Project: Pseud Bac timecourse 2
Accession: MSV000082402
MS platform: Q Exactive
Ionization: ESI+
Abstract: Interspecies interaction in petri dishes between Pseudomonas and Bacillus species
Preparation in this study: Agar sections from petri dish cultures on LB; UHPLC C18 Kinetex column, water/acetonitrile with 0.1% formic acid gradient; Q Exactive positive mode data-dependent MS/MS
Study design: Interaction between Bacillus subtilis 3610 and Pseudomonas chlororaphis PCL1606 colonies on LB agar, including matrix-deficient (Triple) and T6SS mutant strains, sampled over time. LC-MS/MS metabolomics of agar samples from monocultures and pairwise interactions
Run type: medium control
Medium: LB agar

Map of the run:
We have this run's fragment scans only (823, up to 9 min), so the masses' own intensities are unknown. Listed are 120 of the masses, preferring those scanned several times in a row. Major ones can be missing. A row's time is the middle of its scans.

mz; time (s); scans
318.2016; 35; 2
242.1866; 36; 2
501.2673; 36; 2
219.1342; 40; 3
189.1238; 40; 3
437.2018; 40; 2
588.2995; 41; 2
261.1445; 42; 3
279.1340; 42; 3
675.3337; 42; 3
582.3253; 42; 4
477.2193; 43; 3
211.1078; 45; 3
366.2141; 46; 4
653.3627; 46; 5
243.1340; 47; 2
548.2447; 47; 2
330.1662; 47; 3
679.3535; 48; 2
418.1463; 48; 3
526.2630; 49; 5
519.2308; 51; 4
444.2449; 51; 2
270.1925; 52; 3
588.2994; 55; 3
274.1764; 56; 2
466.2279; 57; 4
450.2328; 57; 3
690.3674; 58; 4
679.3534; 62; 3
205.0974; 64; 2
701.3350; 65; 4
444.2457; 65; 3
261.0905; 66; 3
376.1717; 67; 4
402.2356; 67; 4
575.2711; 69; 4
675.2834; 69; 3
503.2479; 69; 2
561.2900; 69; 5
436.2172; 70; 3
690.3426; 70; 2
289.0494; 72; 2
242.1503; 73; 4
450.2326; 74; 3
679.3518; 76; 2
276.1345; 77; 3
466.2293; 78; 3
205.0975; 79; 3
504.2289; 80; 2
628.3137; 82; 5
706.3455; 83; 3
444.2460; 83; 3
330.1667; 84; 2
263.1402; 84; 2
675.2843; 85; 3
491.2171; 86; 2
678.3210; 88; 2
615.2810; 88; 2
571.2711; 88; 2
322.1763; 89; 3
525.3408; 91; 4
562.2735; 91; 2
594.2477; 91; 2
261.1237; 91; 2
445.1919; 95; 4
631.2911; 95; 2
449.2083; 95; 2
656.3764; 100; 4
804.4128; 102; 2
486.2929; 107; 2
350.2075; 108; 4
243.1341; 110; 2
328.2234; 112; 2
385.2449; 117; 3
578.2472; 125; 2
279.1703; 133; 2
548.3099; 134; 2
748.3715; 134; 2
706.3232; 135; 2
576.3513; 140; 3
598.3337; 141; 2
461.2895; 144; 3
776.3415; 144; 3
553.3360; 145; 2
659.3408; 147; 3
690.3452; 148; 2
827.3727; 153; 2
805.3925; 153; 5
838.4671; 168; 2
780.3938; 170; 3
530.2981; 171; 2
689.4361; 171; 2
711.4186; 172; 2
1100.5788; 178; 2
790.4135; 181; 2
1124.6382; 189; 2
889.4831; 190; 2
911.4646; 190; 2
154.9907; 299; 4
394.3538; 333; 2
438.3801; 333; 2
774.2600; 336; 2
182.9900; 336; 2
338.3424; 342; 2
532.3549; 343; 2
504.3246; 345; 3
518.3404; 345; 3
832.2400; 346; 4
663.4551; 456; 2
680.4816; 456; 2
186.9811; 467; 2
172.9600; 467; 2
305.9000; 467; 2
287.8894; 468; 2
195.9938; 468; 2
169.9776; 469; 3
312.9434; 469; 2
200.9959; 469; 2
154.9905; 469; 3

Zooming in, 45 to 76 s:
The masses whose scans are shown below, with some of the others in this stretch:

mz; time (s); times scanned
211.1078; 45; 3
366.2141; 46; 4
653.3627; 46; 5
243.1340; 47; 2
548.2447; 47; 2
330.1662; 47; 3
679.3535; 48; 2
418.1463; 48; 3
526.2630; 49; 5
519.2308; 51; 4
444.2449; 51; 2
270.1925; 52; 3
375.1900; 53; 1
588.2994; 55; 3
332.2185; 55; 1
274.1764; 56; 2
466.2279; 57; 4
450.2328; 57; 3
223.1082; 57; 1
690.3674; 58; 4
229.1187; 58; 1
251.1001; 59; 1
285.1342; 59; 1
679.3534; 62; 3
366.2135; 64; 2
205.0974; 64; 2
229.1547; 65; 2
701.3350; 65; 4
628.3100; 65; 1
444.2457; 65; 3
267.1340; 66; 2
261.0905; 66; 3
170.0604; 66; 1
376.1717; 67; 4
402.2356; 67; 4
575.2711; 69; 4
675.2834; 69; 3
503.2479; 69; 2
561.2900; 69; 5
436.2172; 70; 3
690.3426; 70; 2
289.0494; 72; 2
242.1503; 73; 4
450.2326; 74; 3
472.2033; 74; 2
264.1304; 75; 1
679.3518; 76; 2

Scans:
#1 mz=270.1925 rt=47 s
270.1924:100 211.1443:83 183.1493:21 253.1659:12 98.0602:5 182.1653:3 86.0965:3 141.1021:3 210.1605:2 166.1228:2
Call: [M+H]+ of C12H23N5O2; a weak lead is cyclo(L-Leu-Arg), CC(C)CC1NC(=O)C(CCCNC(=N)N)NC1=O or something close to it.
Peak formulas, by exact mass: 98.0602 = C5H8NO+; 183.1493 = C10H19N2O+ loss of C2H5N3O; 211.1443 = C11H19N2O2+ loss of CH5N3; 253.1659 = C12H21N4O2+ loss of NH3; 270.1924 = C12H24N5O2+ (precursor)
Candidates for C12H23N5O2 [M+H]+, with the chance of each: 0.36 cyclo(L-Leu-Arg), CC(C)CC1NC(=O)C(CCCNC(=N)N)NC1=O; 0.08 CCC(C)C1NC(=O)C(CCCNC(=N)N)NC1=O (in silico); 0.56 something else

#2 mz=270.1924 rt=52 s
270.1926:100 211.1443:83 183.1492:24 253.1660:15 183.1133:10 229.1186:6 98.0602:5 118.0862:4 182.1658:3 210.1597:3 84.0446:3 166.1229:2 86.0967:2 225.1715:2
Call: [M+H]+ of C12H23N5O2; a weak lead is cyclo(L-Leu-Arg), CC(C)CC1NC(=O)C(CCCNC(=N)N)NC1=O or something close to it.
Peak formulas, by exact mass: 98.0602 = C5H8NO+; 118.0862 = C5H12NO2+; 183.1133 = C9H15N2O2+ loss of C3H9N3; 183.1492 = C10H19N2O+ loss of C2H5N3O; 211.1443 = C11H19N2O2+ loss of CH5N3; 253.1660 = C12H21N4O2+ loss of NH3; 270.1926 = C12H24N5O2+ (precursor)
Candidates for C12H23N5O2 [M+H]+, with the chance of each: 0.42 cyclo(L-Leu-Arg), CC(C)CC1NC(=O)C(CCCNC(=N)N)NC1=O; 0.08 CCC(C)C1NC(=O)C(CCCNC(=N)N)NC1=O (in silico); 0.50 something else

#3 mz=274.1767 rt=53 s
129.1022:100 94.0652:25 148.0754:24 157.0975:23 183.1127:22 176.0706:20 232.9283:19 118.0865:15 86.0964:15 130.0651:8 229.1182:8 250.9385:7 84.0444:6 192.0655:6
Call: Neutral losses: C3H9NO2 to 183.1127. Candidate ion formulas, none certain: C12H24N3O4+, score 0.52. If right, neutral C12H23N3O4, [M+H]+. Under C12H24N3O4+: assigned product ions: 229.1182 C10H17N2O4+, 183.1127 C9H15N2O2+, 157.0975 C7H13N2O2+, 148.0754 C9H10NO+, 130.0651 C9H8N+, 129.1022 C6H13N2O+, 118.0865 C5H12NO2+, 94.0652 C6H8N+, 86.0964 C5H12N+, 84.0444 C4H6NO+.

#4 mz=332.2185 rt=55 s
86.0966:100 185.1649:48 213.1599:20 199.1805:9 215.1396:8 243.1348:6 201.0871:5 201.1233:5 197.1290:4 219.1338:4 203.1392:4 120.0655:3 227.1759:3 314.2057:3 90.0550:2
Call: [M+H]+ of C15H29N3O5; a weak lead is Leu-Val-Thr, CC(C)CC(N)C(=O)NC(C(=O)NC(C(=O)O)C(C)O)C(C)C or something close to it. Class: Polypeptides.
Peak formulas, by exact mass: 86.0966 = C5H12N+; 185.1649 = C10H21N2O+; 197.1290 = C10H17N2O2+; 199.1805 = C11H23N2O+; 201.0871 = C8H13N2O4+; 201.1233 = C9H17N2O3+; 213.1599 = C11H21N2O2+; 215.1396 = C10H19N2O3+; 219.1338 = C9H19N2O4+; 243.1348 = C11H19N2O4+ loss of C4H11NO
Candidates for C15H29N3O5 [M+H]+, with the chance of each: 0.09 Leu-Val-Thr, CC(C)CC(N)C(=O)NC(C(=O)NC(C(=O)O)C(C)O)C(C)C; 0.05 Val-Leu-Thr, CC(C)CC(NC(=O)C(N)C(C)C)C(=O)NC(C(=O)O)C(C)O; 0.04 Ile-Val-Thr, CCC(C)C(N)C(=O)NC(C(=O)NC(C(=O)O)C(C)O)C(C)C; 0.82 something else

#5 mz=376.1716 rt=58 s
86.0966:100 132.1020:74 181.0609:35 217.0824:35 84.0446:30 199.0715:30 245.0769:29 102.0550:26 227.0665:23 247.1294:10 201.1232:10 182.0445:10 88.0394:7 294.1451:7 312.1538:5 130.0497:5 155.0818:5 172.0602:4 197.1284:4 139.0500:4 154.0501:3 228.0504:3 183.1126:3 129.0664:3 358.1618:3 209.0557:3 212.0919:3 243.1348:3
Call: [M+H]+ of C15H25N3O8; a weak lead is Glu-Asp-Ile, CCC(C)C(NC(=O)C(CC(=O)O)NC(=O)C(N)CCC(=O)O)C(=O)O or something close to it. Class: Polypeptides.
Peak formulas, by exact mass: 84.0446 = C4H6NO+; 86.0966 = C5H12N+; 88.0394 = C3H6NO2+; 102.0550 = C4H8NO2+; 130.0497 = C5H8NO3+; 132.1020 = C6H14NO2+; 139.0500 = C6H7N2O2+; 155.0818 = C7H11N2O2+; 172.0602 = C7H10NO4+; 181.0609 = C8H9N2O3+; 182.0445 = C8H8NO4+; 197.1284 = C10H17N2O2+; 199.0715 = C8H11N2O4+; 201.1232 = C9H17N2O3+; 217.0824 = C8H13N2O5+; 227.0665 = C9H11N2O5+; 245.0769 = C9H13N2O6+; 247.1294 = C10H19N2O5+; 294.1451 = C14H20N3O4+
Candidates for C15H25N3O8 [M+H]+, with the chance of each: 0.28 Glu-Asp-Ile, CCC(C)C(NC(=O)C(CC(=O)O)NC(=O)C(N)CCC(=O)O)C(=O)O; 0.05 Glu-Asp-Leu, CC(C)CC(NC(=O)C(CC(=O)O)NC(=O)C(N)CCC(=O)O)C(=O)O; 0.67 something else

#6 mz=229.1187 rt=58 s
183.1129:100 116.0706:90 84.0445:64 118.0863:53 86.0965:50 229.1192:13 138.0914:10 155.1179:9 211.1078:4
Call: [M+H]+ of C10H16N2O4. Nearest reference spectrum Pyroglutamylvaline, CC(C)C(NC(=O)C1CCC(=O)N1)C(=O)O; the fit is partial, so an isomer is as likely.
Peak formulas, by exact mass: 84.0445 = C4H6NO+; 86.0965 = C5H12N+; 116.0706 = C5H10NO2+; 118.0863 = C5H12NO2+; 138.0914 = C8H12NO+ loss of C2H5NO3; 155.1179 = C8H15N2O+ loss of C2H2O3; 183.1129 = C9H15N2O2+ loss of CH2O2; 211.1078 = C10H15N2O3+ loss of H2O; 229.1192 = C10H17N2O4+ (precursor)

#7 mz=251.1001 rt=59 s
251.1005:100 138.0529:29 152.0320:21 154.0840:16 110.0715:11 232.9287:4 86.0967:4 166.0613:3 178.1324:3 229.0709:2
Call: Appears at about the same time as scan 6, and together they fit one molecule, C10H16N2O4, as [M+H]+ there and [M+Na]+ here. So this ion is probably C10H16N2NaO4+.
Peak formulas, by exact mass: 86.0967 = C5H12N+; 138.0529 = C5H9NNaO2+; 152.0320 = C5H7NNaO3+ loss of C5H9NO; 154.0840 = C6H13NNaO2+ loss of C4H3NO2; 251.1005 = C10H16N2NaO4+ (precursor)

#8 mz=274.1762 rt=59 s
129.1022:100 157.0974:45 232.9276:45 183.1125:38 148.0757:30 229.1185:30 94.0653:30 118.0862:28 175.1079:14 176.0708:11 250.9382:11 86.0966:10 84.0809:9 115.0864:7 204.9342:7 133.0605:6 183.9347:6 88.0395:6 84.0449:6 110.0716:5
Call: Neutral losses: C2H7N to 229.1185, C3H9NO2 to 183.1125. Fragments with one fitting formula: 118.0862 C5H12NO2+, 115.0864 C5H11N2O+, 94.0653 C6H8N+, 88.0395 C3H6NO2+, 86.0966 C5H12N+, 84.0809 C5H10N+, 84.0449 C4H6NO+.

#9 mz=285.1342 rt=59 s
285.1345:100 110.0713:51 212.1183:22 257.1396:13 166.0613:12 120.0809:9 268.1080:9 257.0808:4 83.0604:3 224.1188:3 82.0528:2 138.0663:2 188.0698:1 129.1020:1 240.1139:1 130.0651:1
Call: [M+H]+ of C15H16N4O2; probably CYCLO(-HIS-PHE), O=C1NC(Cc2cnc[nH]2)C(=O)NC1Cc1ccccc1 or a near isomer. Class: Carboxylic acids and derivatives.
Peak formulas, by exact mass: 83.0604 = C4H7N2+; 110.0713 = C5H8N3+; 120.0809 = C8H10N+; 166.0613 = C7H8N3O2+; 212.1183 = C13H14N3+ loss of C2H3NO2; 224.1188 = C14H14N3+ loss of CH3NO2; 257.1396 = C14H17N4O+ loss of CO; 268.1080 = C15H14N3O2+ loss of NH3; 285.1345 = C15H17N4O2+ (precursor)

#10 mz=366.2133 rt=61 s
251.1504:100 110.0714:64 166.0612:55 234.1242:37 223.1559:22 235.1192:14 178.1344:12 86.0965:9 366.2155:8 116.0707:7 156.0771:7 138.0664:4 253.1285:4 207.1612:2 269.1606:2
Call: [M+H]+ of C17H27N5O4; a weak lead is CC(C)CC(N)C(=O)NC(Cc1cnc[nH]1)C(=O)N1CCCC1C(=O)O or something close to it.
Peak formulas, by exact mass: 86.0965 = C5H12N+; 110.0714 = C5H8N3+; 116.0707 = C5H10NO2+; 138.0664 = C6H8N3O+; 156.0771 = C6H10N3O2+; 166.0612 = C7H8N3O2+; 178.1344 = C10H16N3+; 223.1559 = C11H19N4O+; 234.1242 = C12H16N3O2+; 235.1192 = C11H15N4O2+; 251.1504 = C12H19N4O2+; 253.1285 = C11H17N4O3+; 366.2155 = C17H28N5O4+ (precursor)
Candidates for C17H27N5O4 [M+H]+, with the chance of each: 0.39 CC(C)CC(N)C(=O)NC(Cc1cnc[nH]1)C(=O)N1CCCC1C(=O)O; 0.17 CCC(C)C(N)C(=O)NC(Cc1cnc[nH]1)C(=O)N1CCCC1C(=O)O; 0.44 something else

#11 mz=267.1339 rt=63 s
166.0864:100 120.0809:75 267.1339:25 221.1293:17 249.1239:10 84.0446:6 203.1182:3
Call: [M+H]+ of C13H18N2O4; probably H-Thr-Phe-OH, CC(O)C(N)C(=O)NC(Cc1ccccc1)C(=O)O or a near isomer.
Peak formulas, by exact mass: 84.0446 = C4H6NO+; 120.0809 = C8H10N+; 166.0864 = C9H12NO2+; 221.1293 = C12H17N2O2+ loss of CH2O2; 249.1239 = C13H17N2O3+ loss of H2O; 267.1339 = C13H19N2O4+ (precursor)

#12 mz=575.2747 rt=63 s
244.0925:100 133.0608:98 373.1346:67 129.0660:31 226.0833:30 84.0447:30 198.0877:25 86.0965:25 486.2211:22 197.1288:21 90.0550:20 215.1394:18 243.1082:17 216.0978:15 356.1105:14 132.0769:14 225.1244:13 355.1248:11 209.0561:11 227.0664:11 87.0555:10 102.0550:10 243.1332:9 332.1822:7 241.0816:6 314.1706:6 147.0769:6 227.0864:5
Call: Fragments with one fitting formula: 129.0660 C5H9N2O2+, 102.0550 C4H8NO2+, 90.0550 C3H8NO2+, 87.0555 C3H7N2O+, 86.0965 C5H12N+, 84.0447 C4H6NO+. Commonly read as 86.0965 (leucine or isoleucine immonium), 84.0447 (glutamate or glutamine fragment), though other structures fit.

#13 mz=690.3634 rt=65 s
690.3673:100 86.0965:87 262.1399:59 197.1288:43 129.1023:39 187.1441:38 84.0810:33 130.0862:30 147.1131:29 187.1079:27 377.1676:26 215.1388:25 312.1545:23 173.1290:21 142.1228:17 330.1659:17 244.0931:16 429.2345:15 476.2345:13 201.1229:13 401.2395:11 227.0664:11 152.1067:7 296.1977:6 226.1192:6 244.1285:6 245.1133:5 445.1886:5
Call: C29H52N7O12+; most likely C29H51N7O12 as [M+H]+. No structure assigned. This scan alone may not settle the call.
Peak formulas, by exact mass: 84.0810 = C5H10N+; 86.0965 = C5H12N+; 129.1023 = C6H13N2O+; 130.0862 = C6H12NO2+; 142.1228 = C8H16NO+; 147.1131 = C6H15N2O2+; 152.1067 = C9H14NO+; 173.1290 = C8H17N2O2+; 187.1079 = C8H15N2O3+; 187.1441 = C9H19N2O2+; 197.1288 = C10H17N2O2+; 201.1229 = C9H17N2O3+; 215.1388 = C10H19N2O3+; 226.1192 = C10H16N3O3+; 244.1285 = C10H18N3O4+; 296.1977 = C15H26N3O3+; 445.1886 = C13H29N6O11+; 690.3673 = C29H52N7O12+ (precursor)

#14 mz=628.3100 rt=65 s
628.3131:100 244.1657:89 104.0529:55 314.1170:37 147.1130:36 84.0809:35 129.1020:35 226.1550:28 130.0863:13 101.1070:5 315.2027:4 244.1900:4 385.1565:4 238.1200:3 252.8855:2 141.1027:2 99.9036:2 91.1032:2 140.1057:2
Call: C27H46N7O8S+; most likely C27H45N7O8S as [M+H]+. No structure assigned. Class: Polypeptides.
Peak formulas, by exact mass: 84.0809 = C5H10N+; 101.1070 = C5H13N2+; 104.0529 = C4H10NS+; 129.1020 = C6H13N2O+; 130.0863 = C6H12NO2+; 147.1130 = C6H15N2O2+; 226.1550 = C11H20N3O2+; 244.1657 = C11H22N3O3+; 244.1900 = C13H26NO3+; 315.2027 = C14H27N4O4+; 628.3131 = C27H46N7O8S+ (precursor)
Candidates for C27H45N7O8S [M+H]+, with the chance of each: 0.14 CSCCC(NC(=O)C(C)NC(=O)C1CCC(=O)N1)C(=O)NC(C)C(=O)N1CCCC1C(=O)NC(CCCCN)C(=O)O (in silico); 0.86 something else

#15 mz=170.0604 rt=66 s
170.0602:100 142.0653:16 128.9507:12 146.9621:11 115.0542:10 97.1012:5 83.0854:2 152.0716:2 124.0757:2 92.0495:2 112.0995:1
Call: Composition C11H8NO+; not identified further.

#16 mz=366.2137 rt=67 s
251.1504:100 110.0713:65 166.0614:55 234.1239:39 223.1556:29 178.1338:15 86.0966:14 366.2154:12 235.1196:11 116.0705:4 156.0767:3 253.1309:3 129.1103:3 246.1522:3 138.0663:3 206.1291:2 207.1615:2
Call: [M+H]+ of C17H27N5O4; a weak lead is CC(C)CC(N)C(=O)NC(Cc1cnc[nH]1)C(=O)N1CCCC1C(=O)O or something close to it.
Peak formulas, by exact mass: 86.0966 = C5H12N+; 110.0713 = C5H8N3+; 166.0614 = C7H8N3O2+; 178.1338 = C10H16N3+; 223.1556 = C11H19N4O+; 234.1239 = C12H16N3O2+; 235.1196 = C11H15N4O2+; 251.1504 = C12H19N4O2+; 366.2154 = C17H28N5O4+ (precursor)
Candidates for C17H27N5O4 [M+H]+, with the chance of each: 0.39 CC(C)CC(N)C(=O)NC(Cc1cnc[nH]1)C(=O)N1CCCC1C(=O)O; 0.17 CCC(C)C(N)C(=O)NC(Cc1cnc[nH]1)C(=O)N1CCCC1C(=O)O; 0.44 something else

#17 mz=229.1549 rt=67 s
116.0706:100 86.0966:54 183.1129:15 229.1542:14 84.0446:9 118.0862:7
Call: [M+H]+ of C11H20N2O3; a weak lead is H-Ile-Pro-OH, CCC(C)C(N)C(=O)N1CCCC1C(=O)O or something close to it. Class: Carboxylic acids and derivatives.
Peak formulas, by exact mass: 84.0446 = C4H6NO+; 86.0966 = C5H12N+; 116.0706 = C5H10NO2+; 118.0862 = C5H12NO2+; 183.1129 = C9H15N2O2+ loss of C2H6O; 229.1542 = C11H21N2O3+ (precursor)
Candidates for C11H20N2O3 [M+H]+, with the chance of each: 0.18 H-Ile-Pro-OH, CCC(C)C(N)C(=O)N1CCCC1C(=O)O; 0.14 Leucylproline, CC(C)CC(N)C(=O)N1CCCC1C(=O)O; 0.68 something else

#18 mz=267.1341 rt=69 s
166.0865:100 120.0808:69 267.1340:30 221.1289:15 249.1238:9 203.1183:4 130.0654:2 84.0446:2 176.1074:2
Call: [M+H]+ of C13H18N2O4; probably H-Thr-Phe-OH, CC(O)C(N)C(=O)NC(Cc1ccccc1)C(=O)O or a near isomer. Class: Carboxylic acids and derivatives.
Peak formulas, by exact mass: 120.0808 = C8H10N+; 166.0865 = C9H12NO2+; 203.1183 = C12H15N2O+ loss of CH2O2 + H2O; 221.1289 = C12H17N2O2+ loss of CH2O2; 249.1238 = C13H17N2O3+ loss of H2O; 267.1340 = C13H19N2O4+ (precursor)

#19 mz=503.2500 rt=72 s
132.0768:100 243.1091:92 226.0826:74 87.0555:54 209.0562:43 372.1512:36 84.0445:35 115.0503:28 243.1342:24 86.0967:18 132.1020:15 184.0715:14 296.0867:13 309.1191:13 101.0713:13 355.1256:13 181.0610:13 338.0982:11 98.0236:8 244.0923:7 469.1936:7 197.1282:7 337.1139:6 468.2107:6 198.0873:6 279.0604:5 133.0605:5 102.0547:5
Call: C20H35N6O9+; most likely C20H34N6O9 as [M+H]+. No structure assigned. This scan alone may not settle the call.
Peak formulas, by exact mass: 84.0445 = C4H6NO+; 86.0967 = C5H12N+; 87.0555 = C3H7N2O+; 98.0236 = C4H4NO2+; 101.0713 = C4H9N2O+; 102.0547 = C4H8NO2+; 115.0503 = C4H7N2O2+; 132.0768 = C4H10N3O2+; 132.1020 = C6H14NO2+; 133.0605 = C4H9N2O3+; 181.0610 = C8H9N2O3+; 184.0715 = C7H10N3O3+; 197.1282 = C10H17N2O2+; 198.0873 = C8H12N3O3+; 226.0826 = C9H12N3O4+; 244.0923 = C9H14N3O5+; 338.0982 = C16H18O8+•; 355.1256 = C14H19N4O7+; 372.1512 = C14H22N5O7+; 468.2107 = C20H30N5O8+ loss of H2O + NH3

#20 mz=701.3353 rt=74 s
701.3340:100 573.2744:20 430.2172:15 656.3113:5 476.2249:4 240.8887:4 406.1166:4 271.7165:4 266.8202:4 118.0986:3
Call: Ion formula probably C29H46N10NaO9+.
Peak formulas, by exact mass: 406.1166 = C9H19N8NaO9+•; 656.3113 = C28H43N9NaO8+ loss of CH3NO; 701.3340 = C29H46N10NaO9+ (precursor)
Candidates for C29H46N10O9 [M+Na]+, with the chance of each: 0.10 CC(C)CC(NC(=O)CNC(=O)C(CCC(N)=O)NC(=O)C(N)Cc1cnc[nH]1)C(=O)N1CCCC1C(=O)NC(CCC(N)=O)C(=O)O; 0.90 something else

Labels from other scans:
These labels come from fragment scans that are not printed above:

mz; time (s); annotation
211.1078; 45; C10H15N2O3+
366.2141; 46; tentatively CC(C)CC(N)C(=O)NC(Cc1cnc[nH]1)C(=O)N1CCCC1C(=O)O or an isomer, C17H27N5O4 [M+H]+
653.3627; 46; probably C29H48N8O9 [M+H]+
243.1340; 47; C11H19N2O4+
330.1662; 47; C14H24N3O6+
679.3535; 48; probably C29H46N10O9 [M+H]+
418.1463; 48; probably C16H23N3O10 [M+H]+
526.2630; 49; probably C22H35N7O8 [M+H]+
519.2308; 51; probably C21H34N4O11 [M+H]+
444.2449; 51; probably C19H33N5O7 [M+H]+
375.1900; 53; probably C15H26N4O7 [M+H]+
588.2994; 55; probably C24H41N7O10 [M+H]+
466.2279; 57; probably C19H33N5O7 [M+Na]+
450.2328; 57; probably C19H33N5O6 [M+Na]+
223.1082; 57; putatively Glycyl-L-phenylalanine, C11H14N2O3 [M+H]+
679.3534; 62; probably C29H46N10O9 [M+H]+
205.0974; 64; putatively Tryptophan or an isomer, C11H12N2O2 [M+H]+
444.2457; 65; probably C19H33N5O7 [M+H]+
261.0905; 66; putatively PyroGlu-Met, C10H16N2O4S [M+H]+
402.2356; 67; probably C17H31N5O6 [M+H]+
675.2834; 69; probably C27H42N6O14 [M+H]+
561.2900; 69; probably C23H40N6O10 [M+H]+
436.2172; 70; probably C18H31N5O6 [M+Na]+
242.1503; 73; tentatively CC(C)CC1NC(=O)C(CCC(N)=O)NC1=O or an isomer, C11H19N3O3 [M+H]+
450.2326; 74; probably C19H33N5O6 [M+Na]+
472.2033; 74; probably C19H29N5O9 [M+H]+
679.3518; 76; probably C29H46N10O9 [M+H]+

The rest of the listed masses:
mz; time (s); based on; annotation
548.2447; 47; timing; probably [M+Na]+ of the molecule that gives 526.2630 (C22H35N7O8)
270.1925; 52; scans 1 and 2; tentatively cyclo(L-Leu-Arg) or an isomer, C12H23N5O2 [M+H]+
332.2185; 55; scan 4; tentatively Leu-Val-Thr or an isomer, C15H29N3O5 [M+H]+
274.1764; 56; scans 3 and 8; no label
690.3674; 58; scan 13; probably C29H51N7O12 [M+H]+
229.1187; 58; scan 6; tentatively Pyroglutamylvaline or an isomer, C10H16N2O4 [M+H]+
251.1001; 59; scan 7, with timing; probably [M+Na]+ of the molecule that gives 229.1187 (tentatively Pyroglutamylvaline or an isomer)
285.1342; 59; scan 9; likely CYCLO(-HIS-PHE) or an isomer, C15H16N4O2 [M+H]+
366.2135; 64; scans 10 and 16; tentatively CC(C)CC(N)C(=O)NC(Cc1cnc[nH]1)C(=O)N1CCCC1C(=O)O or an isomer, C17H27N5O4 [M+H]+
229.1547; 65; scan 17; tentatively H-Ile-Pro-OH or an isomer, C11H20N2O3 [M+H]+
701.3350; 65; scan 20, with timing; probably [M+Na]+ of the molecule that gives 679.3534 (C29H46N10O9)
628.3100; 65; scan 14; probably C27H45N7O8S [M+H]+
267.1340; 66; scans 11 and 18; likely H-Thr-Phe-OH or an isomer, C13H18N2O4 [M+H]+
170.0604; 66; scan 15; probably C11H8NO+
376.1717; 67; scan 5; tentatively Glu-Asp-Ile or an isomer, C15H25N3O8 [M+H]+
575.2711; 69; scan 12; no label
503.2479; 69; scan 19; probably C20H34N6O9 [M+H]+
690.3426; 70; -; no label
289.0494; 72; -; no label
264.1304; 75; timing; probably [M+Na]+ of the molecule that gives 242.1503 (tentatively CC(C)CC1NC(=O)C(CCC(N)=O)NC1=O or an isomer)

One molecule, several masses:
- At 49 s, 2 masses probably come from one molecule, C22H35N7O8: 526.2630 [M+H]+ and 548.2447 [M+Na]+.
- At 58 s, 2 masses probably come from one molecule, tentatively Pyroglutamylvaline or an isomer (C10H16N2O4): 229.1187 [M+H]+ and 251.1001 [M+Na]+.
- At 62 s, 2 masses probably come from one molecule, C29H46N10O9: 679.3534 [M+H]+ and 701.3350 [M+Na]+.
- At 73 s, 2 masses probably come from one molecule, tentatively CC(C)CC1NC(=O)C(CCC(N)=O)NC1=O or an isomer (C11H19N3O3): 242.1503 [M+H]+ and 264.1304 [M+Na]+.